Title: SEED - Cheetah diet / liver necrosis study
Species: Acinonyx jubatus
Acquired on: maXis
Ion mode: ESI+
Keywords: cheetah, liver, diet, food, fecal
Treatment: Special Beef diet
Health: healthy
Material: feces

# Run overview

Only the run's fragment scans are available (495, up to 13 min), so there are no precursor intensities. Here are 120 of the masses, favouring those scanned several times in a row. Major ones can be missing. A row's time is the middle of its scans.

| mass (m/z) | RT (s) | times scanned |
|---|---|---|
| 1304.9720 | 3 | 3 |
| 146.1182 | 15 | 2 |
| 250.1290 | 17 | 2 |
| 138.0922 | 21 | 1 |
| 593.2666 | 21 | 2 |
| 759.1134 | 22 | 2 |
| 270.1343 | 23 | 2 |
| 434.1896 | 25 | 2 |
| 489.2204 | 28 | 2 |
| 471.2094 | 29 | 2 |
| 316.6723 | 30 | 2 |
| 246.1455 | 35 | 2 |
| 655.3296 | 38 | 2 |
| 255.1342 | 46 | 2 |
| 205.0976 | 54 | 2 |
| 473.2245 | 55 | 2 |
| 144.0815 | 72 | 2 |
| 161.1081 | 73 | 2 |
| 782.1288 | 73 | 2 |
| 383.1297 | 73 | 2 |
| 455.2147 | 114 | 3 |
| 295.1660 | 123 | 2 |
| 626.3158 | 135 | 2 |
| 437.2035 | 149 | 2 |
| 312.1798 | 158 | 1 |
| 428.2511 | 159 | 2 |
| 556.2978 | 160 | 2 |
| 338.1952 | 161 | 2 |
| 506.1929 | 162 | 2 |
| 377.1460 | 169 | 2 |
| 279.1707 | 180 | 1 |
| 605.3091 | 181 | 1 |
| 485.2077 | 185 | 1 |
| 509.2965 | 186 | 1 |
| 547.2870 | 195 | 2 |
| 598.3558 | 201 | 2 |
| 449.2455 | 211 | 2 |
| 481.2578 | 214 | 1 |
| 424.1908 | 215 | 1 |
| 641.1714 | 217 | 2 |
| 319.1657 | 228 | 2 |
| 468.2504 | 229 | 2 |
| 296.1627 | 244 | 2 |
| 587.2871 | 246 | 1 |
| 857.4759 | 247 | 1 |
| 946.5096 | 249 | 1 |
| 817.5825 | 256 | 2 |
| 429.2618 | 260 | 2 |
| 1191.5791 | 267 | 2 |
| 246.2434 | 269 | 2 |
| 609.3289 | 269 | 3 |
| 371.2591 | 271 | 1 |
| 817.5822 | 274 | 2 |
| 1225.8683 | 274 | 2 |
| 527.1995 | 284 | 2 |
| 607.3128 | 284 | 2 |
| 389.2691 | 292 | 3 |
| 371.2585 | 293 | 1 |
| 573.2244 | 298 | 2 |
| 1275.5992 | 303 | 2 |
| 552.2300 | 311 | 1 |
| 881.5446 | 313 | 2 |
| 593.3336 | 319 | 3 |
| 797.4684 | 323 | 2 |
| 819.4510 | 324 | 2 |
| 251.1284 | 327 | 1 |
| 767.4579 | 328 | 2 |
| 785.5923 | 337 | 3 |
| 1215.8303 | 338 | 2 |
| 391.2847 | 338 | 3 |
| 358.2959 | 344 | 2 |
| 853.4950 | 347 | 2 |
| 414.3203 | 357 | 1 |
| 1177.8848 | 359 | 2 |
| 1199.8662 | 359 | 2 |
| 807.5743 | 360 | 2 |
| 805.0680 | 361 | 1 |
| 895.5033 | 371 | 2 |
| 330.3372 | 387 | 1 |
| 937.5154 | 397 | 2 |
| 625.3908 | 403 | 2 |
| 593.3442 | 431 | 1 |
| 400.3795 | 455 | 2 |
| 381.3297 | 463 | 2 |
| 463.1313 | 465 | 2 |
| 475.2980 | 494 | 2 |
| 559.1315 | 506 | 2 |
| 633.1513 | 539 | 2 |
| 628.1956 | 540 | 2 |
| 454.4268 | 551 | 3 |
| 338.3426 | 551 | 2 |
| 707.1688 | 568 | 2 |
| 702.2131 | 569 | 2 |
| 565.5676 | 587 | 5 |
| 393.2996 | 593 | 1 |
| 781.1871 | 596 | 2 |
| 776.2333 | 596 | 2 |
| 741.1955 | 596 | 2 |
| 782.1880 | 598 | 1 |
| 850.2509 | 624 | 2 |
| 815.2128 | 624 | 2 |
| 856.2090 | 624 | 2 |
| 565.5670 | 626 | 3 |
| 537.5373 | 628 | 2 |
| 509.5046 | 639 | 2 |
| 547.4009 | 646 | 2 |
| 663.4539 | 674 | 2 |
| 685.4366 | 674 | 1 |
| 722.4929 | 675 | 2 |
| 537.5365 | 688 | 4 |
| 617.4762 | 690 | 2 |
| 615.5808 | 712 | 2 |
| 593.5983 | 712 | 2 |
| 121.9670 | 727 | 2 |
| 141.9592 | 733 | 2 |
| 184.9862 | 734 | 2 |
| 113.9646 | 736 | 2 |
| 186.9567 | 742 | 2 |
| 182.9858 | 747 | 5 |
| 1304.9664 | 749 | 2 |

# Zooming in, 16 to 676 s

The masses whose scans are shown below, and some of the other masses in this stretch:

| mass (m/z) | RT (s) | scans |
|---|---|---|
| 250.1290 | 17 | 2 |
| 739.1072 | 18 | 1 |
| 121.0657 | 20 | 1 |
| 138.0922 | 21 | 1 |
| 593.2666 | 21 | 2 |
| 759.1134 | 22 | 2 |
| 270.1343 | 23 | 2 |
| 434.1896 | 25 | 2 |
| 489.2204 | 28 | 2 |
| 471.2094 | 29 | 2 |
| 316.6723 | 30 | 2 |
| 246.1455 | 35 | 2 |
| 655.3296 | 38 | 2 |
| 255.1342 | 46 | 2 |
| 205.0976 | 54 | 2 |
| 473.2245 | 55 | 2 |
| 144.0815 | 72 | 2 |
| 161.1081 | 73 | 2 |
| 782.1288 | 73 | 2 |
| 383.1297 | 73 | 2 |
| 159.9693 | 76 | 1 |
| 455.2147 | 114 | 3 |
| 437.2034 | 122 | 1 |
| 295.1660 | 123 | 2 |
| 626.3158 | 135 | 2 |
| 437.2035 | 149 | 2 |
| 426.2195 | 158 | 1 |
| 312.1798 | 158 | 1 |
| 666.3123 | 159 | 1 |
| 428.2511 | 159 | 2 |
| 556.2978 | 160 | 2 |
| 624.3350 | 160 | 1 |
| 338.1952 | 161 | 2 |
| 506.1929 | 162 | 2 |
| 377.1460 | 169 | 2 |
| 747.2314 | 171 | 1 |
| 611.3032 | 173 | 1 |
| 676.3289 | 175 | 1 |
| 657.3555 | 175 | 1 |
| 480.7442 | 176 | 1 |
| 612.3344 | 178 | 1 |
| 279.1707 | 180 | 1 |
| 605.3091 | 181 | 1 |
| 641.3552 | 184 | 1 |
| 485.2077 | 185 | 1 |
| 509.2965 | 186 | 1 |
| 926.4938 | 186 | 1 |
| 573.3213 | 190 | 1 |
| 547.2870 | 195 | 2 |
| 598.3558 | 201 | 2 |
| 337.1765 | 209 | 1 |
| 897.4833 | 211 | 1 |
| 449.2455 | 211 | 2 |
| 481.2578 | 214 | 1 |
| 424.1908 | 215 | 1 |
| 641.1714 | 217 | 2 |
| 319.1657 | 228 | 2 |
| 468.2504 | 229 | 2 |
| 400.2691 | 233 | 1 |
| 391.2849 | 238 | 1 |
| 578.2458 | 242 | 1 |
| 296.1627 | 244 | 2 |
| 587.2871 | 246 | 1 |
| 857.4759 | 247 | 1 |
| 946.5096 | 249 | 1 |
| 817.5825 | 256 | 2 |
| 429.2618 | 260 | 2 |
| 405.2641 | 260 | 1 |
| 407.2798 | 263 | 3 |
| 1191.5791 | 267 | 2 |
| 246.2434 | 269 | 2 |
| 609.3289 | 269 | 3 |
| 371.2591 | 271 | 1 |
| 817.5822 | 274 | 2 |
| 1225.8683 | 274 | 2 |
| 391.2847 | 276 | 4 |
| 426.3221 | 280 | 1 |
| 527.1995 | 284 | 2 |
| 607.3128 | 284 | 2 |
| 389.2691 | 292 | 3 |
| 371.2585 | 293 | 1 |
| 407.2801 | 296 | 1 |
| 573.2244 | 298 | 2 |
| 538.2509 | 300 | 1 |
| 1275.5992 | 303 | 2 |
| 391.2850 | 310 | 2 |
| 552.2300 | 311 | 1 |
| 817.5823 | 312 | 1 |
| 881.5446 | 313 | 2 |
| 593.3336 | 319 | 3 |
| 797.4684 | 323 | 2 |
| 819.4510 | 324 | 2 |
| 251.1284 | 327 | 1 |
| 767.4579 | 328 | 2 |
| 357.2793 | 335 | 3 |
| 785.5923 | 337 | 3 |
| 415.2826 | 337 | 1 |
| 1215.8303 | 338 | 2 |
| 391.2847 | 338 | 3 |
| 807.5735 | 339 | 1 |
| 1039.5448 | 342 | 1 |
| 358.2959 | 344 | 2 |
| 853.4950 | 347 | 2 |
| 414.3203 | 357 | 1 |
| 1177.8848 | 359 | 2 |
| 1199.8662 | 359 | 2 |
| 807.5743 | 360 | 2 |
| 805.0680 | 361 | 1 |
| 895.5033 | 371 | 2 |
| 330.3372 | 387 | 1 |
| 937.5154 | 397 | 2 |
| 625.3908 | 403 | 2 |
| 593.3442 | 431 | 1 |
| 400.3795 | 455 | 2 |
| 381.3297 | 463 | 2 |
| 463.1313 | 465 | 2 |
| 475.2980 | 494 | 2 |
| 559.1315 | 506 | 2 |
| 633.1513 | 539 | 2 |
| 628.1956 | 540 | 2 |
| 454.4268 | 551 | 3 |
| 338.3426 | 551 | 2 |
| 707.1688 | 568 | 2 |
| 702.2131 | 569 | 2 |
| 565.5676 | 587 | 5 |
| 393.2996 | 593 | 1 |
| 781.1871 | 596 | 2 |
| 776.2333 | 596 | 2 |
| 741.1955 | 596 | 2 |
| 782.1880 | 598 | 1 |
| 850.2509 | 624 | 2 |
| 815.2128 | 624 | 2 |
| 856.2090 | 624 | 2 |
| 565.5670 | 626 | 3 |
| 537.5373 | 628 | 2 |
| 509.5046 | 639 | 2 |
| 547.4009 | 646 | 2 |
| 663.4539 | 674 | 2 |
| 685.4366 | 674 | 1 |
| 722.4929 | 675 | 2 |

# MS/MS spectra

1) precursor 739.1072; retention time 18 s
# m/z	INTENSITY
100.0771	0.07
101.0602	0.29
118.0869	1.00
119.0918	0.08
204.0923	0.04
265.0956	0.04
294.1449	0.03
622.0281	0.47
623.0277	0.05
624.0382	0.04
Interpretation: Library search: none. No confident formula. Small ions: 118.0869 C5H12NO2+, 100.0771 C5H10NO+.

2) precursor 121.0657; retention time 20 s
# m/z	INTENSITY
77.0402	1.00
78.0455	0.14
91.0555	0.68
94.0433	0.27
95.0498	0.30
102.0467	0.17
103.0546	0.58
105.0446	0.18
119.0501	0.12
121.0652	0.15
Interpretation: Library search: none. No confident formula. Losses from the precursor: H2O to 103.0546, CH2O to 91.0555. Small ions: 103.0546 C8H7+, 95.0498 C6H7O+, 91.0555 C7H7+.

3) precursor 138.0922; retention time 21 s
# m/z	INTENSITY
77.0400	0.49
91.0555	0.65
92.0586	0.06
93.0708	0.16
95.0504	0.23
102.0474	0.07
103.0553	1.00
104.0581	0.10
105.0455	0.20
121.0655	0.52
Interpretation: The precursor loses H3N (ammonia) to 121.0655. Characteristic ions: 91.0555 benzyl/tropylium. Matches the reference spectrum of Tyramine. Formula C8H11NO, ion [M+H]+, structure NCCc1ccc(O)cc1. Ambiguous: m-Tyramine (NCCc1cccc(O)c1) fits too. Compound class: Benzenoids / Benzene and substituted derivatives.

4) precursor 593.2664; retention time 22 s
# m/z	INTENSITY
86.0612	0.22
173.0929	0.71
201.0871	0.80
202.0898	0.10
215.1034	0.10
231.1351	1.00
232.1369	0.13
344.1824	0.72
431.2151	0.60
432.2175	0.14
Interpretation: Fragment formulas: 344.1824 C15H26N3O6+, 231.1351 C10H19N2O4+, 215.1034 C9H15N2O4+, 201.0871 C8H13N2O4+, 173.0929 C7H13N2O3+, 86.0612 C4H8NO+. Ion C24H41N4O13+, likely [M+H]+ of C24H40N4O13; structure open. Likely class: Carboxylic acids and derivatives.
Ranked candidates for C24H40N4O13 [M+H]+:
CC(C)C(NC(=O)C1CC(O)CN1C(=O)C1CC(O)CN1C(=O)C(N)COC1OC(CO)C(O)C(O)C1O)C(=O)O (in silico), p=0.14
something else, p=0.86

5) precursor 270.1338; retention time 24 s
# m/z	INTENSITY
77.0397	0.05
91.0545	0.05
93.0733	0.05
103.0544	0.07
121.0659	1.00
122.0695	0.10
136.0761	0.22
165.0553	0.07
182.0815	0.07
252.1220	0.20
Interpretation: Fragments: 136.0761 C8H10NO+, 121.0659 C8H9O+. Composition C13H20NO5+; not identified further.

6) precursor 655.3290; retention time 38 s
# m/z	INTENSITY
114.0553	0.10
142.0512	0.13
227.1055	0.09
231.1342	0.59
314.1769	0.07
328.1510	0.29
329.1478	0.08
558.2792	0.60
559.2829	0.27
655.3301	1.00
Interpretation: Fragment formulas: 558.2792 C24H40N5O10+, 227.1055 C11H11N6+, 142.0512 C6H8NO3+, 114.0553 C5H8NO2+. Ion C29H47N6O11+, likely [M+H]+ of C29H46N6O11; structure open. Likely class: Carboxylic acids and derivatives.
Ranked candidates for C29H46N6O11 [M+H]+:
CC(C)C(NC(=O)C1CC(O)CN1C(=O)C(NC(=O)C1CC(O)CN1C(=O)C1CC(O)CN1C(=O)C1CCCN1)C(C)O)C(=O)O (in silico), p=0.16
something else, p=0.84

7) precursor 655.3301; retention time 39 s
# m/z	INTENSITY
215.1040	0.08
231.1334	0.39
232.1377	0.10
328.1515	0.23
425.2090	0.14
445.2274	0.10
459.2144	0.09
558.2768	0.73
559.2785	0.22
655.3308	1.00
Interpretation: Ion C29H47N6O11+, likely [M+H]+ of C29H46N6O11; structure open.
Ranked candidates for C29H46N6O11 [M+H]+:
CC(C)C(NC(=O)C1CC(O)CN1C(=O)C(NC(=O)C1CC(O)CN1C(=O)C1CC(O)CN1C(=O)C1CCCN1)C(C)O)C(=O)O (in silico), p=0.16
something else, p=0.84

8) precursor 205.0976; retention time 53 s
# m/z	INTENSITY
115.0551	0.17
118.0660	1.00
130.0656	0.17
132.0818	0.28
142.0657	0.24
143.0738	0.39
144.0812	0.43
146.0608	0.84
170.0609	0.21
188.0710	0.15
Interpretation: Assigned product ions: 146.0608 C9H8NO+, 144.0812 C10H10N+, 118.0660 C8H8N+. Neutral formula C11H12N2O2 ([M+H]+); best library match Tryptophan, SMILES [nH]1cc(CC(N)C(=O)O)c2ccccc12.

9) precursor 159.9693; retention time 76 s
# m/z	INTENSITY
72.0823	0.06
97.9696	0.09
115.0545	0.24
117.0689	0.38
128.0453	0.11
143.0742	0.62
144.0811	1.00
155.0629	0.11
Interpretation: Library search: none. No confident formula.

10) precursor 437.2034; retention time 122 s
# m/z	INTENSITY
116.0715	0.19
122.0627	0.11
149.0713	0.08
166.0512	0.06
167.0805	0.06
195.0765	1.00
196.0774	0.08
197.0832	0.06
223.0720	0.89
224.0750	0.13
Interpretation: Assigned product ions: 223.0720 C10H11N2O4+, 195.0765 C9H11N2O3+, 116.0715 C5H10NO2+. Best ion formula, uncertain: C20H29N4O7+.

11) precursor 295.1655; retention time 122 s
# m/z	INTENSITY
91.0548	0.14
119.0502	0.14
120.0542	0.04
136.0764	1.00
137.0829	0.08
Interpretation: Peaks explained: 136.0764 C8H10NO+, 119.0502 C8H7O+. [M+H]+ of C15H22N2O4: H-Tyr-Leu-OH, CC(C)CC(NC(=O)C(N)Cc1ccc(O)cc1)C(=O)O, or an isomer much like it. Likely class: Carboxylic acids and derivatives.
Ranked candidates for C15H22N2O4 [M+H]+:
H-Tyr-Leu-OH, CC(C)CC(NC(=O)C(N)Cc1ccc(O)cc1)C(=O)O, p=0.41
H-Tyr-Ile-OH, CCC(C)C(NC(=O)C(N)Cc1ccc(O)cc1)C(=O)O, p=0.09
something else, p=0.50

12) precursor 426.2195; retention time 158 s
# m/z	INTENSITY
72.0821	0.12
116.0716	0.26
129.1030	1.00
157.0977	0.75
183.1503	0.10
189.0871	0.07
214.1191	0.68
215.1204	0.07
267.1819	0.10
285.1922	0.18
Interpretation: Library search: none. No confident formula. Small ions: 129.1030 C6H13N2O+, 116.0716 C5H10NO2+.

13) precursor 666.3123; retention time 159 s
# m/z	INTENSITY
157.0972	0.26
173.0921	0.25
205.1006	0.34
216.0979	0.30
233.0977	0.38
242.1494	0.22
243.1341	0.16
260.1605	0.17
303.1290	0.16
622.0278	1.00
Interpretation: Ion C26H48N7O11S+, likely [M+H]+ of C26H47N7O11S; structure open.

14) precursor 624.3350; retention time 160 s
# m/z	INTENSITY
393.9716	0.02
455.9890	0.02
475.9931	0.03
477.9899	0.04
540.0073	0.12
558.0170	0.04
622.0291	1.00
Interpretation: Best ion formula, uncertain: C26H47N7NaO9+. Another ion of the same compound would help confirm this. Much of the strong signal is not assigned to this ion.

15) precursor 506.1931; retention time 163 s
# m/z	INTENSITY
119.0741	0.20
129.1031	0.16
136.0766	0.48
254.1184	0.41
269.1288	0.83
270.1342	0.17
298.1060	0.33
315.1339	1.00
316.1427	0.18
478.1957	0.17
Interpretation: Peaks explained: 298.1060 C12H16N3O6+, 269.1288 C16H17N2O2+, 254.1184 C16H16NO2+, 136.0766 C8H10NO+, 129.1031 C6H13N2O+. Ion C27H28N3O7+, likely [M+H]+ of C27H27N3O7; structure open. Likely class: Carboxylic acids and derivatives.
Ranked candidates for C27H27N3O7 [M+H]+:
NC1Cc2ccc(O)c(c2)Oc2ccc(cc2)CC(C(=O)O)NC(=O)C(Cc2ccc(O)cc2)NC1=O (in silico), p=0.14
NC1Cc2ccc(cc2)Oc2cc(ccc2O)CC(C(=O)O)N=C(O)C(Cc2ccc(O)cc2)N=C1O (in silico), p=0.03
something else, p=0.83

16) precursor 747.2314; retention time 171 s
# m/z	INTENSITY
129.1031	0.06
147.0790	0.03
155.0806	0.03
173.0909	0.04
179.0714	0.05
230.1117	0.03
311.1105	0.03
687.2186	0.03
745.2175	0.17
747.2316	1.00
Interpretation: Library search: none. No confident formula. Small ions: 129.1031 C6H13N2O+.

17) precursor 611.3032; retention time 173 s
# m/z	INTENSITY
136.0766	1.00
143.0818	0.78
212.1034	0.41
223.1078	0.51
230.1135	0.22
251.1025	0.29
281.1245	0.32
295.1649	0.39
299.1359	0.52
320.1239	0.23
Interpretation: Fragments: 212.1034 C9H14N3O3+, 143.0818 C6H11N2O2+, 136.0766 C8H10NO+. Ion C27H43N6O10+, likely [M+H]+ of C27H42N6O10; structure open.
Ranked candidates for C27H42N6O10 [M+H]+:
CC(C)CC(NC(=O)C(Cc1ccc(O)cc1)NC(=O)C(CO)NC(=O)C(CO)NC(=O)C(C)NC(=O)C(C)N)C(=O)O (in silico), p=0.10
CCC(C)C(NC(=O)C(Cc1ccc(O)cc1)NC(=O)C(CO)NC(=O)C(CO)NC(=O)C(C)NC(=O)C(C)N)C(=O)O (in silico), p=0.05
something else, p=0.85

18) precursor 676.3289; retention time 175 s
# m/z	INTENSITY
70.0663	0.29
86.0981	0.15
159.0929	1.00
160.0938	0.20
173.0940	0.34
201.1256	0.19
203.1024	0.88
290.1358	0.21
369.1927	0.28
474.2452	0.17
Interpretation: Fragment formulas: 290.1358 C11H20N3O6+, 173.0940 C7H13N2O3+, 159.0929 C10H11N2+, 70.0663 C4H8N+. Ion C31H46N7O10+, likely [M+H]+ of C31H45N7O10; structure open. Likely class: Polypeptides.
Ranked candidates for C31H45N7O10 [M+H]+:
CC(C)C(N)C(=O)NC(C(=O)NC(Cc1c[nH]c2ccccc12)C(=O)NC(CO)C(=O)N1CCCC1C(=O)NC(CO)C(=O)O)C(C)O (in silico), p=0.17
something else, p=0.83

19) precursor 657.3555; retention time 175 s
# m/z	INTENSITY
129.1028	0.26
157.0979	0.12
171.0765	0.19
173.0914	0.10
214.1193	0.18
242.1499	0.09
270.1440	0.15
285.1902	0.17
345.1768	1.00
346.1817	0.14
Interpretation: Fragments: 345.1768 C13H29O10+, 214.1193 C9H16N3O3+, 171.0765 C7H11N2O3+, 129.1028 C6H13N2O+. Best ion formula, uncertain: C28H49N8O10+.

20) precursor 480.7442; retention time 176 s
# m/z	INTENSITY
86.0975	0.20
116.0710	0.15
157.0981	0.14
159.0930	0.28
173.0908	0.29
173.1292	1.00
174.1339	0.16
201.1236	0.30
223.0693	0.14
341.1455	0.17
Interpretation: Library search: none. No confident formula. Small ions: 159.0930 C10H11N2+, 157.0981 C7H13N2O2+, 116.0710 C5H10NO2+, 86.0975 C5H12N+.

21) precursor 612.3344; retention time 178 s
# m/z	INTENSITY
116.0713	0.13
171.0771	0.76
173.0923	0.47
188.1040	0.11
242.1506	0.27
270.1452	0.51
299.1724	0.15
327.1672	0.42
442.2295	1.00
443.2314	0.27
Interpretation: Peaks explained: 442.2295 C14H32N7O9+, 171.0771 C7H11N2O3+. Best ion formula, uncertain: C27H46N7O9+.

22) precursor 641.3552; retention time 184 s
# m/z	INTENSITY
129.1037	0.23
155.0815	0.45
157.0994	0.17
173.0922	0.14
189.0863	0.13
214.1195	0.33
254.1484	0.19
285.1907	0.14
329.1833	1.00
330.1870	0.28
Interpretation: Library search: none. No confident formula. Small ions: 173.0922 C7H13N2O3+, 129.1037 C6H13N2O+.

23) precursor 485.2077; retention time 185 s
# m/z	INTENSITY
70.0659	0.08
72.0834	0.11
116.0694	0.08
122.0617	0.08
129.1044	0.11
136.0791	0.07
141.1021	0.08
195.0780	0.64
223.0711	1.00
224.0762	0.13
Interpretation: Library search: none. No confident formula. Small ions: 70.0659 C4H8N+.

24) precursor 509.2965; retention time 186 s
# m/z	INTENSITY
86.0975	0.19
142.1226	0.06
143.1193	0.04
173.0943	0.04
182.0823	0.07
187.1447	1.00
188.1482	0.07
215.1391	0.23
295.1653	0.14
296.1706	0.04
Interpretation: Fragments: 295.1653 C15H23N2O4+, 215.1391 C10H19N2O3+, 187.1447 C9H19N2O2+, 182.0823 C9H12NO3+, 142.1226 C8H16NO+, 86.0975 C5H12N+. Ion C25H41N4O7+, likely [M+H]+ of C25H40N4O7; structure open.
Ranked candidates for C25H40N4O7 [M+H]+:
CCC(C)C(NC(=O)C(N)C(C)O)C(=O)NC(CC(C)C)C(=O)NC(Cc1ccc(O)cc1)C(=O)O (in silico), p=0.07
CC(C)CC(NC(=O)C(CC(C)C)NC(=O)C(N)C(C)O)C(=O)NC(Cc1ccc(O)cc1)C(=O)O (in silico), p=0.04
something else, p=0.89

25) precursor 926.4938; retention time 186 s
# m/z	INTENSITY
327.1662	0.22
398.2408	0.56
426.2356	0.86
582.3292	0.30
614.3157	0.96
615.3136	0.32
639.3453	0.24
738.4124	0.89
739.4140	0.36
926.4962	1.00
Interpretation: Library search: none. No confident formula.

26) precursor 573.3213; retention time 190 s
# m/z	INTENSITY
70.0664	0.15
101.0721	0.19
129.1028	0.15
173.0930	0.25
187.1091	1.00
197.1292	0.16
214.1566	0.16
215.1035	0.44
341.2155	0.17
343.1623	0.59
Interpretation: Fragment formulas: 343.1623 C14H23N4O6+, 215.1035 C9H15N2O4+, 187.1091 C8H15N2O3+. Ion C25H45N6O9+, likely [M+H]+ of C25H44N6O9; structure open. Likely class: Carboxylic acids and derivatives.
Ranked candidates for C25H44N6O9 [M+H]+:
CC(C)CC(NC(=O)C(CCC(N)=O)NC(=O)C(NC(=O)C(N)CC(=O)O)C(C)C)C(=O)NC(C(=O)O)C(C)C (in silico), p=0.07
CCC(C)C(NC(=O)C(CCC(N)=O)NC(=O)C(NC(=O)C(N)CC(=O)O)C(C)C)C(=O)NC(C(=O)O)C(C)C (in silico), p=0.04
something else, p=0.89

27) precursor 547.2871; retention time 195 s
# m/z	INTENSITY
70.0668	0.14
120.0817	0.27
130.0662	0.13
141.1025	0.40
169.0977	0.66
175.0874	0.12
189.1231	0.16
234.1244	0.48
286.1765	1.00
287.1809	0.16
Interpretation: Fragment formulas: 234.1244 C12H16N3O2+, 169.0977 C8H13N2O2+, 141.1025 C7H13N2O+, 120.0817 C8H10N+. Ion C26H39N6O7+, likely [M+H]+ of C26H38N6O7; structure open. Likely class: Polypeptides.
Ranked candidates for C26H38N6O7 [M+H]+:
CC(NC(=O)C1CCCN1C(=O)C(Cc1ccccc1)NC(=O)C(N)CC(N)=O)C(=O)NC(C(=O)O)C(C)C (in silico), p=0.23
something else, p=0.77

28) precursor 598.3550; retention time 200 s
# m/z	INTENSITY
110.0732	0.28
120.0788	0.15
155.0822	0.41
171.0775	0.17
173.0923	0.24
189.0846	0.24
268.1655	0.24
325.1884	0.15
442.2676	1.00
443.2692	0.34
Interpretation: Best ion formula, uncertain: C27H48N7O8+. A better scan would help confirm this.

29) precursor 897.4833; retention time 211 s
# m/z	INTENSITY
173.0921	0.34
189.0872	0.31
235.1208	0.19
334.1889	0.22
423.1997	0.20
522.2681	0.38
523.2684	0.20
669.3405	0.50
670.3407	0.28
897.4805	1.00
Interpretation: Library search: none. No confident formula. Small ions: 173.0921 C7H13N2O3+.

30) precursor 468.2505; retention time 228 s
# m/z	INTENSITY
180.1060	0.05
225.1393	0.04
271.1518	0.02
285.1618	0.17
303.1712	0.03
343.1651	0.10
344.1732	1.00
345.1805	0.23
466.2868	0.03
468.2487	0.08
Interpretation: Composition C26H34N3O5+; not identified further. Possibly formed in the source.

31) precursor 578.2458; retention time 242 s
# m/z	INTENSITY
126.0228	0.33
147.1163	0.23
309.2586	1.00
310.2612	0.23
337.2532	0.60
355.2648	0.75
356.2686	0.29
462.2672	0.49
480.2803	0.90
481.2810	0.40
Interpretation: Assigned ions: 480.2803 C26H42NO5S+, 355.2648 C24H35O2+, 309.2586 C23H33+. Ion C26H44NO9S2+, likely [M+H]+ of C26H43NO9S2; structure open. Likely class: Steroids and steroid derivatives.
Ranked candidates for C26H43NO9S2 [M+H]+:
CC(CCC(=O)NCCS(=O)(=O)O)C1CCC2C3CCC4CC(OS(=O)(=O)O)CCC4(C)C3CC(=O)C12C (in silico), p=0.15
something else, p=0.85

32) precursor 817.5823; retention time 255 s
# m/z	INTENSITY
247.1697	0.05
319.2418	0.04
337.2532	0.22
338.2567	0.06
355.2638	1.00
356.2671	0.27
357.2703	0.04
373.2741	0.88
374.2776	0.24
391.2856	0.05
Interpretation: Assigned product ions: 373.2741 C24H37O3+, 355.2638 C24H35O2+. Composition C48H81O10+; not identified further.

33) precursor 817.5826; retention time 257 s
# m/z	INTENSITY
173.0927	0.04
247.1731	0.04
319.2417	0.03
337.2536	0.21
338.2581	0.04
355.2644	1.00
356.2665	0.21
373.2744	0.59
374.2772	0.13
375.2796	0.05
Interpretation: Fragments: 373.2744 C24H37O3+, 355.2644 C24H35O2+, 337.2536 C24H33O+. Composition C48H81O10+; not identified further. Likely class: Steroids and steroid derivatives.

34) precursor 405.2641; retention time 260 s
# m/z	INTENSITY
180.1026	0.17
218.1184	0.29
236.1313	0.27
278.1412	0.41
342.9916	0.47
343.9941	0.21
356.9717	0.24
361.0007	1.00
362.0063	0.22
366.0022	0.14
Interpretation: Composition C24H37O5+; not identified further. A better scan would help confirm this. Much of the strong signal is not assigned to this ion.

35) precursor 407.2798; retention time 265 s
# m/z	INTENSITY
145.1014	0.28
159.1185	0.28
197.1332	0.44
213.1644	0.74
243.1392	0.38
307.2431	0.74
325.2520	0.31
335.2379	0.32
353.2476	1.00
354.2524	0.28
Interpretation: Fragment formulas: 353.2476 C24H33O2+, 307.2431 C23H31+, 213.1644 C16H21+, 197.1332 C15H17+. Level 2: 3-alpha-7-beta-12-keto | C24H38O5 | [M+H]+ | CC(CCC(=O)O)C1CCC2C3C(O)CC4CC(O)CCC4(C)C3CC(=O)C12C A positional isomer or stereoisomer could give the same spectrum. Belongs to Lipids and lipid-like molecules > Steroids and steroid derivatives.

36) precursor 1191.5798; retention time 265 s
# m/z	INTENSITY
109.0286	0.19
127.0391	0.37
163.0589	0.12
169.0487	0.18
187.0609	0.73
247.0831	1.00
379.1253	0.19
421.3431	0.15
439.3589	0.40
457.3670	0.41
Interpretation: Fragment formulas: 439.3589 C30H47O2+, 247.0831 C10H15O7+, 187.0609 C8H11O5+. Composition C57H91O26+; not identified further. Likely class: Organooxygen compounds.

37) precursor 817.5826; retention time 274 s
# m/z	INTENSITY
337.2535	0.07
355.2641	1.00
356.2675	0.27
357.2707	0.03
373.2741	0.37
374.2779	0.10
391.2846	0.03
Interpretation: Assigned ions: 373.2741 C24H37O3+, 355.2641 C24H35O2+, 337.2535 C24H33O+. Composition C48H81O10+; not identified further. Likely class: Steroids and steroid derivatives.

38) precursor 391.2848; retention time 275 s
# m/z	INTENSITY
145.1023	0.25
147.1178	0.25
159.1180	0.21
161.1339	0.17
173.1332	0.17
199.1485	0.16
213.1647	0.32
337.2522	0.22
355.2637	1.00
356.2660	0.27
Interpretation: Fragments: 355.2637 C24H35O2+, 213.1647 C16H21+, 147.1178 C11H15+. Composition C24H39O4+; not identified further.

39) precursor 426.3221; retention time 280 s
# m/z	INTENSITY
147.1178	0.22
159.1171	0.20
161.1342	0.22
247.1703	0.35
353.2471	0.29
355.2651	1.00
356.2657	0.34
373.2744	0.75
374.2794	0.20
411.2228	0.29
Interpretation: [M+NH4]+ of C24H40O5; probably cholic acid, CC(CCC(=O)O)C1CCC2C3C(O)CC4CC(O)CCC4(C)C3CC(O)C12C or a near isomer. Likely class: Steroids and steroid derivatives. A better scan would help confirm this.
Ranked candidates for C24H40O5 [M+NH4]+:
CC(CCC(=O)O)C1C(O)CC2C3C(O)CC4CCCCC4(C)C3CC(O)C21C, p=0.04
cholic acid, CC(CCC(=O)O)C1CCC2C3C(O)CC4CC(O)CCC4(C)C3CC(O)C12C, p=0.04
CC(CCC(=O)O)C1CC(O)C2C3CCC4CC(O)CCC4(C)C3C(O)CC12C, p=0.03
something else, p=0.89

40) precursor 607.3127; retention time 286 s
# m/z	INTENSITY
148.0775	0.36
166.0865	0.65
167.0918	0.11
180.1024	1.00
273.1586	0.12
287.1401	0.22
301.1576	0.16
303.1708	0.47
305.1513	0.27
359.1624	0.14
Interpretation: Fragments: 180.1024 C10H14NO2+, 166.0865 C9H12NO2+. Ion C33H43N4O7+, likely [M+H]+ of C33H42N4O7; structure open. Likely class: Tetrapyrroles and derivatives.

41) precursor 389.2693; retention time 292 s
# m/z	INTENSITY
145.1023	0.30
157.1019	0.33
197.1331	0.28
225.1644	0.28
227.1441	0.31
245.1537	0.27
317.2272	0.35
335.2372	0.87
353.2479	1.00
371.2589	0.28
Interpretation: Fragments: 353.2479 C24H33O2+, 335.2372 C24H31O+. Composition C24H37O4+; not identified further. Likely class: Steroids and steroid derivatives.

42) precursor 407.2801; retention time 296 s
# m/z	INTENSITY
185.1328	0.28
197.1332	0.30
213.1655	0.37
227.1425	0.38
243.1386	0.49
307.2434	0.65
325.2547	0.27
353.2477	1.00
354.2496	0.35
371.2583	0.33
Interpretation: Losses: H4O2 (two waters) to 371.2583. Tentative: 3-alpha-7-beta-12-keto (C24H38O5, [M+H]+), CC(CCC(=O)O)C1CCC2C3C(O)CC4CC(O)CCC4(C)C3CC(=O)C12C, or a close isomer.

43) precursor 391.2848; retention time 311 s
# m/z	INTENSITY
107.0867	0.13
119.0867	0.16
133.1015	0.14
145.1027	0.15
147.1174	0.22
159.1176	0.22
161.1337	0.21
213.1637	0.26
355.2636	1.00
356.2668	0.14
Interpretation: Assigned ions: 355.2636 C24H35O2+, 159.1176 C12H15+. Ion C24H39O4+, likely [M+H]+ of C24H38O4; structure open. Likely class: Steroids and steroid derivatives.
Ranked candidates:
CC(CCC(=O)O)C1CCC2C3CC(=O)C4CC(O)CCC4(C)C3CCC12C as [M+H]+, p=0.16
3beta,7beta-Dihydroxychol-5-en-24-oic Acid, CC(CCC(=O)O)C1CCC2C3C(O)C=C4CC(O)CCC4(C)C3CCC12C as [M+H]+, p=0.06
Muricholic acid, CC(CCC(=O)O)C1CCC2C3C(O)C(O)C4CC(O)CCC4(C)C3CCC12C as [M+H-H2O]+, p=0.04
12alpha-hydroxy-3-oxo-5beta-cholan-24-oate, CC(CCC(=O)O)C1CCC2C3CCC4CC(=O)CCC4(C)C3CC(O)C12C as [M+H]+, p=0.04
something else, p=0.70

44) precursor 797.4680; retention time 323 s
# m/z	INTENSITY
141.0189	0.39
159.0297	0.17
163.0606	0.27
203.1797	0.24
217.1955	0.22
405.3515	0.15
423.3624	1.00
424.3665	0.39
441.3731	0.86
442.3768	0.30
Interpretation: Fragment formulas: 441.3731 C30H49O2+, 423.3624 C30H47O+. Tentatively Soyasaponin III, CC1(C)CC(O)C2(C)CCC3(C)C(=CCC4C5(C)CCC(OC6OC(C(=O)O)C(O)C(O)C6OC6OC(CO)C(O)C(O)C6O)C(C)(CO)C5CCC43C)C2C1 or a related isomer (C42H68O14, [M+H]+). Likely class: Prenol lipids.

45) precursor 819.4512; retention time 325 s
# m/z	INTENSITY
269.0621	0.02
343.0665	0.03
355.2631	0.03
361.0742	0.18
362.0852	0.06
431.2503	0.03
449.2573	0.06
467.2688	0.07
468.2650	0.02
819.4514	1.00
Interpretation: Comes out with scan 44, and together they fit one molecule, C42H68O14, as [M+H]+ there and [M+Na]+ here. So this ion is probably C42H68NaO14+.
Ranked candidates for C42H68O14 [M+Na]+:
Soyasaponin III, CC1(C)CC(O)C2(C)CCC3(C)C(=CCC4C5(C)CCC(OC6OC(C(=O)O)C(O)C(O)C6OC6OC(CO)C(O)C(O)C6O)C(C)(CO)C5CCC43C)C2C1, p=0.44
CC1(C)CC2C3=CCC4C5(C)CCC(OC6OC(C(=O)O)C(O)C(O)C6OC6OC(CO)C(O)C(O)C6O)C(C)(CO)C5CCC4(C)C3(C)CCC2(C)CC1O, p=0.09
CC1(C)CCC2(C(=O)O)CCC3(C)C(CCC4C5(C)CCCC(C)(OC6OC(C(=O)O)C(O)C(O)C6OC6OC(CO)C(O)C(O)C6O)C5CCC43C)C2(C)C1, p=0.07
CC1(C)CCC2(CO)C(O)CC3(C)C(=CCC4C5(C)CCC(OC6OC(C(=O)O)C(O)C(O)C6OC6OC(CO)C(O)C(O)C6O)C(C)(C)C5CCC43C)C2C1, p=0.04
something else, p=0.36

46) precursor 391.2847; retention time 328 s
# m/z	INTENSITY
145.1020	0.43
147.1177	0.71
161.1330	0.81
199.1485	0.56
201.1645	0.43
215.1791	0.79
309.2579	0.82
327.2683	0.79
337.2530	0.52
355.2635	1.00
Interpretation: C24H38O4, seen as [M+H]+. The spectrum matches 12-Ketolithocholic acid, CC(CCC(=O)O)C1CCC2C3CCC4CC(O)CCC4(C)C3CC(=O)C12C (MSI level 2). Regioisomers cannot be ruled out by MS2.

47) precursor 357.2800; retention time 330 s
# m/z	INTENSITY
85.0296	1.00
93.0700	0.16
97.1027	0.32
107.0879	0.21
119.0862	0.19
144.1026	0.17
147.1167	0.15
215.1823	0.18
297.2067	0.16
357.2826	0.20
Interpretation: Assigned product ions: 119.0862 C9H11+, 97.1027 C7H13+, 93.0700 C7H9+, 85.0296 C4H5O2+. Composition C24H37O2+; not identified further. Possibly formed in the source.

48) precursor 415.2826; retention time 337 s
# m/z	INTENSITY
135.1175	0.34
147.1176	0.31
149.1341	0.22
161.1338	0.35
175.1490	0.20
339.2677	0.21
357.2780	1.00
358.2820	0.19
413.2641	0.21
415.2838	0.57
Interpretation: Assigned ions: 357.2780 C22H38NaO2+, 161.1338 C12H17+, 147.1176 C11H15+, 135.1175 C10H15+. Neutral formula C24H40O4 ([M+Na]+); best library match ChenoDeoxyCholic acid, SMILES C1C(O)CCC2(C)C1CC(O)C1C2CCC2(C)C(C(C)CCC(=O)O)CCC12. Could also be Deoxycholic acid (CC(CCC(=O)O)C1CCC2C3CCC4CC(O)CCC4(C)C3CC(O)C12C). Belongs to Steroids and steroid derivatives.

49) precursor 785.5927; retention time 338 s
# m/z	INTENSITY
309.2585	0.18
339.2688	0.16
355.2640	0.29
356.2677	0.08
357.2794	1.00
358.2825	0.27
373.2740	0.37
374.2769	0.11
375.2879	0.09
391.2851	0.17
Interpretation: Elutes with scan 48, and together they fit one molecule, C24H40O4, as [M+Na]+ there and [2M+H]+ here. That would make the ion C48H81O8+.

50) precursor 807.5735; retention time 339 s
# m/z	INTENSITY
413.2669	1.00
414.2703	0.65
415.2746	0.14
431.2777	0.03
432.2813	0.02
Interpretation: Composition C48H80NaO8+; not identified further. Likely class: Steroids and steroid derivatives.
Ranked candidates for C24H40O4 [2M+Na]+:
ChenoDeoxyCholic acid, CC(CCC(=O)O)C1CCC2C3C(O)CC4CC(O)CCC4(C)C3CCC12C, p=0.12
Hyodeoxycholic acid, CC(CCC(=O)O)C1CCC2C3CC(O)C4CC(O)CCC4(C)C3CCC12C, p=0.09
CC(CCC(=O)O)C1CCC2C3CCC4CC(O)CCC4(C)C3C(O)CC12C, p=0.07
Isodeoxycholic acid, CC(CCC(=O)O)C1CCC2C3C(O)CC4CCCCC4(C)C3CC(O)C12C, p=0.03
something else, p=0.69

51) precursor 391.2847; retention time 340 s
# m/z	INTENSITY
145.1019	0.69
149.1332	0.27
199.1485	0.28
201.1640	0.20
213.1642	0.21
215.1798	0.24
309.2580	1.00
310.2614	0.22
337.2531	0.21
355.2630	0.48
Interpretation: Neutral formula C24H38O4 ([M+H]+); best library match 12-Ketolithocholic acid, SMILES CC(CCC(=O)O)C1CCC2C3CCC4CC(O)CCC4(C)C3CC(=O)C12C. Isomers are not excluded. Compound class: Lipids and lipid-like molecules > Steroids and steroid derivatives.

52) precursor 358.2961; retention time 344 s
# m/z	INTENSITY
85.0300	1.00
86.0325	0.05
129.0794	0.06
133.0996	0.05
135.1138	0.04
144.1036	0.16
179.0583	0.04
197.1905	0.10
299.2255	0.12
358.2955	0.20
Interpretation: acylcarnitine; CAR 13:0; C20H39NO4; [M+H]+.

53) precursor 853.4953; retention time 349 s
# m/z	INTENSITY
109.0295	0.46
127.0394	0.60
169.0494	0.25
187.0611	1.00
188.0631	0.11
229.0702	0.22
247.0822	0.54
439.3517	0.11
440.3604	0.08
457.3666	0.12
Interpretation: Fragment formulas: 247.0822 C10H15O7+, 187.0611 C8H11O5+, 127.0394 C6H7O3+, 109.0295 C6H5O2+. Ion C45H73O15+, likely [M+H]+ of C45H72O15; structure open.

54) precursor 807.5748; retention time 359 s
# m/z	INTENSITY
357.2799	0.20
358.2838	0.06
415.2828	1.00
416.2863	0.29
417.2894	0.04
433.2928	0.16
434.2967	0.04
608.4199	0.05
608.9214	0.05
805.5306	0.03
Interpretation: Composition C48H80NaO8+; not identified further. Likely class: Steroids and steroid derivatives.

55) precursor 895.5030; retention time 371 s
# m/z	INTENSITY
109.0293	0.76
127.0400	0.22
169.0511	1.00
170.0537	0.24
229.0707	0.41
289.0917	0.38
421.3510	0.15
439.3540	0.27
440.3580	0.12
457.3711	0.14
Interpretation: Fragment formulas: 169.0511 C8H9O4+, 109.0293 C6H5O2+. Composition C47H75O16+; not identified further. Likely class: Prenol lipids.

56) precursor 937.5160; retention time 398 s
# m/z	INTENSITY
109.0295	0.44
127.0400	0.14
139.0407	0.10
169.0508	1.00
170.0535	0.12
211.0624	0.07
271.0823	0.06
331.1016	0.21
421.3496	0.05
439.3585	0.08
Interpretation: Assigned ions: 169.0508 C8H9O4+, 127.0400 C6H7O3+, 109.0295 C6H5O2+. Composition C49H77O17+; not identified further. Likely class: Prenol lipids.

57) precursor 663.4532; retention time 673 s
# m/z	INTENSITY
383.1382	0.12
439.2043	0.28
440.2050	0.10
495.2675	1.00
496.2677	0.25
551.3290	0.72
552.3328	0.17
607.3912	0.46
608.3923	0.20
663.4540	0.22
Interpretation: Tris(2,4-di-tert-butylphenyl)phosphate, C42H63O4P, [M+H]+, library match (level 2). SMILES CC(C)(C)c1ccc(OP(=O)(Oc2ccc(C(C)(C)C)cc2C(C)(C)C)Oc2ccc(C(C)(C)C)cc2C(C)(C)C)c(C(C)(C)C)c1. Belongs to Organic acids and derivatives / Organic phosphoric acids and derivatives.

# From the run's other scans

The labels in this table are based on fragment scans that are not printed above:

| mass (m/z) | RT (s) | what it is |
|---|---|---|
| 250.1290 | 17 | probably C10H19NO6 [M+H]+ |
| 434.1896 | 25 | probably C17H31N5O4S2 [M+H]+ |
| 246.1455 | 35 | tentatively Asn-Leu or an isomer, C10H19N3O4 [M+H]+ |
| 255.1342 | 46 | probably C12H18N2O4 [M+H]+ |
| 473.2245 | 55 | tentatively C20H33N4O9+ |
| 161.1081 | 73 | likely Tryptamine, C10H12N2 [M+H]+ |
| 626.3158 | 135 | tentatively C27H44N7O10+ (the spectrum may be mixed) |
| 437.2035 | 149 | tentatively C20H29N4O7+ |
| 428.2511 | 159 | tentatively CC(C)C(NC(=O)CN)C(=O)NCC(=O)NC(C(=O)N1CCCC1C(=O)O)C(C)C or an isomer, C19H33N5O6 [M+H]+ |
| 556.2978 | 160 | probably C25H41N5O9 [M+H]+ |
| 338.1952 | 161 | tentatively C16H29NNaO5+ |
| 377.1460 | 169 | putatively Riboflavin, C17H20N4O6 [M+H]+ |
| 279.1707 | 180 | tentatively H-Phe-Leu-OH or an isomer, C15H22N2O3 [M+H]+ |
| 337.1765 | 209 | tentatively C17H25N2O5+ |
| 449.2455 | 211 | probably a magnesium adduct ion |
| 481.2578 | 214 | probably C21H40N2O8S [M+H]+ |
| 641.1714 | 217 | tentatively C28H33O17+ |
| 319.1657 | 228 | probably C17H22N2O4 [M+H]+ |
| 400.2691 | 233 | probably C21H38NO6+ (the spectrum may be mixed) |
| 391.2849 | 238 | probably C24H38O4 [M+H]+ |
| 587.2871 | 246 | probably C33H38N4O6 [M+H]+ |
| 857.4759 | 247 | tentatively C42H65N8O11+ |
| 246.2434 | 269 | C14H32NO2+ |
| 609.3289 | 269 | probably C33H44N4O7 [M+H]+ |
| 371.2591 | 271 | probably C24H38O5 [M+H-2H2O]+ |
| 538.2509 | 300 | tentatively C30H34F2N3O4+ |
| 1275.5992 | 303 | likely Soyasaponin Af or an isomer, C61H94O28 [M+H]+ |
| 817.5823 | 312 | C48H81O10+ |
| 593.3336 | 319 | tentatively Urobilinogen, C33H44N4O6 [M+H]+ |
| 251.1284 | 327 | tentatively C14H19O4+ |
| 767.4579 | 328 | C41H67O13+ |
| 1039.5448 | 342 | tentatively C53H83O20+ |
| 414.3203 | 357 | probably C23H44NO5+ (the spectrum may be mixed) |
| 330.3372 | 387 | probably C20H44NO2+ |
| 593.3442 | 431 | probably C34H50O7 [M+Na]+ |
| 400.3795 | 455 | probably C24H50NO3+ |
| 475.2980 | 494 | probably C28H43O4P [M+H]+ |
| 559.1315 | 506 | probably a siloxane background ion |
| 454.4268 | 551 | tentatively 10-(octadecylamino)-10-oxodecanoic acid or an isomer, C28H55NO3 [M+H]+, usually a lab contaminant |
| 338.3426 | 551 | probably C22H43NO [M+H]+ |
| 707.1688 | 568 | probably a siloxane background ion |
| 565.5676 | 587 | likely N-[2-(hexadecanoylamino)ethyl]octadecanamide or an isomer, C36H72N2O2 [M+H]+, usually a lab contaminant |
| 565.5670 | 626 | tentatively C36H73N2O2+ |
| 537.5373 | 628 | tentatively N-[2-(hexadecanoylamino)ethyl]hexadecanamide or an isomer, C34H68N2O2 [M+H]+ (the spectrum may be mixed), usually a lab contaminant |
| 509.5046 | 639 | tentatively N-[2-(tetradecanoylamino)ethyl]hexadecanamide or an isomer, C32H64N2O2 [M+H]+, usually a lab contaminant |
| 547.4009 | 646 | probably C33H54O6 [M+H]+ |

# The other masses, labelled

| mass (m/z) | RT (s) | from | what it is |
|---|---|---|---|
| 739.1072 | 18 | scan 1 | unlabelled |
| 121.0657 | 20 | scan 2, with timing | probably [M+H-NH3]+ of the molecule that gives 138.0922 (putatively Tyramine or an isomer) |
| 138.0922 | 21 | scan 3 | putatively Tyramine or an isomer, C8H11NO [M+H]+ |
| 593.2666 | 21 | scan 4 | probably C24H40N4O13 [M+H]+ |
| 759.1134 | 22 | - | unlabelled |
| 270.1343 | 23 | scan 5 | C13H20NO5+ |
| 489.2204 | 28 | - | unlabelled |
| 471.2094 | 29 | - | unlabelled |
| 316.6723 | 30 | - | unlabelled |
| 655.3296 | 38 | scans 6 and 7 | probably C29H46N6O11 [M+H]+ |
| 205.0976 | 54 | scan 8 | putatively Tryptophan, C11H12N2O2 [M+H]+ |
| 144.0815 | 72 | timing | probably [M+H-NH3]+ of the molecule that gives 161.1081 (likely Tryptamine) |
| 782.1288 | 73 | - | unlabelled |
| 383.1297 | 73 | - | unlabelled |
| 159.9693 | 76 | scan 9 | unlabelled |
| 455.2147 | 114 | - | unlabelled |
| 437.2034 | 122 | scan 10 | tentatively C20H29N4O7+ |
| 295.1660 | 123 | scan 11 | H-Tyr-Leu-OH or an isomer, C15H22N2O4 [M+H]+ |
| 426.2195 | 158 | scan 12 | unlabelled |
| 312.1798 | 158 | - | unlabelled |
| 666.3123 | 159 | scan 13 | probably C26H47N7O11S [M+H]+ |
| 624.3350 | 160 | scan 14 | tentatively C26H47N7NaO9+ (the spectrum may be mixed) |
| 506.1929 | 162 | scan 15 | probably C27H27N3O7 [M+H]+ |
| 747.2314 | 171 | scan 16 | unlabelled |
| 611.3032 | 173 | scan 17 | probably C27H42N6O10 [M+H]+ |
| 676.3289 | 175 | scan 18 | probably C31H45N7O10 [M+H]+ |
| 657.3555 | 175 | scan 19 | tentatively C28H49N8O10+ |
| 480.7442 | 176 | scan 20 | unlabelled |
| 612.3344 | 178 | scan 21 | tentatively C27H46N7O9+ |
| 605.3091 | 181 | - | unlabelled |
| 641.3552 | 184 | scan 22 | unlabelled |
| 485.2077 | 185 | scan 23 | unlabelled |
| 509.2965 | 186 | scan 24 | probably C25H40N4O7 [M+H]+ |
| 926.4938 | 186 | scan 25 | unlabelled |
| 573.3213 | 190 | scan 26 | probably C25H44N6O9 [M+H]+ |
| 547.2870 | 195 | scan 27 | probably C26H38N6O7 [M+H]+ |
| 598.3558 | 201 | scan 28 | tentatively C27H48N7O8+ |
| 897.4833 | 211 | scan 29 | unlabelled |
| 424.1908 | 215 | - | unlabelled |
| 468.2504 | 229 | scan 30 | probably C26H34N3O5+ |
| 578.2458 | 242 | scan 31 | probably C26H43NO9S2 [M+H]+ |
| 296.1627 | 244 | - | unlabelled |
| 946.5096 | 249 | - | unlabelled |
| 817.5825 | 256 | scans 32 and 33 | C48H81O10+ |
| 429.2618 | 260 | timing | probably [M+Na]+ of the molecule that gives 407.2798 (putatively 3-alpha-7-beta-12-keto) |
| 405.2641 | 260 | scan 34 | probably C24H37O5+ (the spectrum may be mixed) |
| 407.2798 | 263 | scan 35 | putatively 3-alpha-7-beta-12-keto, C24H38O5 [M+H]+ |
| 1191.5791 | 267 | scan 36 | C57H91O26+ |
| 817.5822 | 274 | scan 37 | C48H81O10+ |
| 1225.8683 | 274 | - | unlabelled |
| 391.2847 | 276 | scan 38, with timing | probably [M+H-H2O]+ of the molecule that gives 426.3221 (likely cholic acid or an isomer) |
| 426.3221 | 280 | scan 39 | likely cholic acid or an isomer, C24H40O5 [M+NH4]+ |
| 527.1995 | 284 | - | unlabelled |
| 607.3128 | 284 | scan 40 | probably C33H42N4O7 [M+H]+ |
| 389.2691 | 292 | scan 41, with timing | probably [M+H-H2O]+ of the molecule that gives 407.2801 (tentatively 3-alpha-7-beta-12-keto or an isomer) |
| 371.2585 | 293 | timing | probably [M+H-2H2O]+ of the molecule that gives 407.2801 (tentatively 3-alpha-7-beta-12-keto or an isomer) |
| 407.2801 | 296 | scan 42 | tentatively 3-alpha-7-beta-12-keto or an isomer, C24H38O5 [M+H]+ |
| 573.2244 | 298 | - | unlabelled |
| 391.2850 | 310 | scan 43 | probably C24H38O4 [M+H]+ |
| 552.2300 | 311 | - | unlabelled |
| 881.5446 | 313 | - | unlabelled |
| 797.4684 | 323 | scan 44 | tentatively Soyasaponin III or an isomer, C42H68O14 [M+H]+ |
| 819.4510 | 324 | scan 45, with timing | probably [M+Na]+ of the molecule that gives 797.4684 (tentatively Soyasaponin III or an isomer) |
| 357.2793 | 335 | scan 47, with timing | probably [M+H-2H2O]+ of the molecule that gives 415.2826 (putatively ChenoDeoxyCholic acid or an isomer) |
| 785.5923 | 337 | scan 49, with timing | probably [2M+H]+ of the molecule that gives 415.2826 (putatively ChenoDeoxyCholic acid or an isomer) |
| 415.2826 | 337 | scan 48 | putatively ChenoDeoxyCholic acid or an isomer, C24H40O4 [M+Na]+ |
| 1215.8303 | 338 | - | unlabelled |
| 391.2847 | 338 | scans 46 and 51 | putatively 12-Ketolithocholic acid, C24H38O4 [M+H]+ |
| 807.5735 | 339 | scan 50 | C48H80NaO8+ |
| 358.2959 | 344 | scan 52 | CAR 13:0, C20H39NO4 [M+H]+ |
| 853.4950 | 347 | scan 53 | probably C45H72O15 [M+H]+ |
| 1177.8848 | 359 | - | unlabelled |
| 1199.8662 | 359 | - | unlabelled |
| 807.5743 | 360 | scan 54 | C48H80NaO8+ |
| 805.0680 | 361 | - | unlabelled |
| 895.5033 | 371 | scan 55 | C47H75O16+ |
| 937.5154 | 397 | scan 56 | C49H77O17+ |
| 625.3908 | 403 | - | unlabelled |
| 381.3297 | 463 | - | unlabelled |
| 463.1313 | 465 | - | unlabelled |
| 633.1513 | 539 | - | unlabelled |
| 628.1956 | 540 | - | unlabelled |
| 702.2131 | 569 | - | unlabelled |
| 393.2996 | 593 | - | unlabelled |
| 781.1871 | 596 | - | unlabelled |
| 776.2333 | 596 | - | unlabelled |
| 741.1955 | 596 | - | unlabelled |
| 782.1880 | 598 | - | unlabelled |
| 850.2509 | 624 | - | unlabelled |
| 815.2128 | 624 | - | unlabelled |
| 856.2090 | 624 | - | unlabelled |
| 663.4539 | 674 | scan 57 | putatively Tris(2,4-di-tert-butylphenyl)phosphate, C42H63O4P [M+H]+, usually a lab contaminant |
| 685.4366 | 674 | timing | probably [M+Na]+ of the molecule that gives 663.4539 (putatively Tris(2,4-di-tert-butylphenyl)phosphate), usually a lab contaminant |
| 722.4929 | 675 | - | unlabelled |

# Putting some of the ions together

- At 21 s, 2 masses probably come from one molecule, putatively Tyramine or an isomer (C8H11NO): 138.0922 [M+H]+ and 121.0657 [M+H-NH3]+.
- At 73 s, 2 masses probably come from one molecule, likely Tryptamine (C10H12N2): 161.1081 [M+H]+ and 144.0815 [M+H-NH3]+.
- At 263 s, 2 masses probably come from one molecule, putatively 3-alpha-7-beta-12-keto (C24H38O5): 407.2798 [M+H]+ and 429.2618 [M+Na]+.
- At 280 s, 2 masses probably come from one molecule, likely cholic acid or an isomer (C24H40O5): 426.3221 [M+NH4]+ and 391.2847 [M+H-H2O]+.
- At 296 s, 3 masses probably come from one molecule, tentatively 3-alpha-7-beta-12-keto or an isomer (C24H38O5): 407.2801 [M+H]+, 389.2691 [M+H-H2O]+ and 371.2585 [M+H-2H2O]+.
- At 323 s, 2 masses probably come from one molecule, tentatively Soyasaponin III or an isomer (C42H68O14): 797.4684 [M+H]+ and 819.4510 [M+Na]+.
- At 337 s, 3 masses probably come from one molecule, putatively ChenoDeoxyCholic acid or an isomer (C24H40O4): 415.2826 [M+Na]+, 357.2793 [M+H-2H2O]+ and 785.5923 [2M+H]+.
- At 674 s, 2 masses probably come from one molecule, putatively Tris(2,4-di-tert-butylphenyl)phosphate (C42H63O4P), usually a lab contaminant: 663.4539 [M+H]+ and 685.4366 [M+Na]+.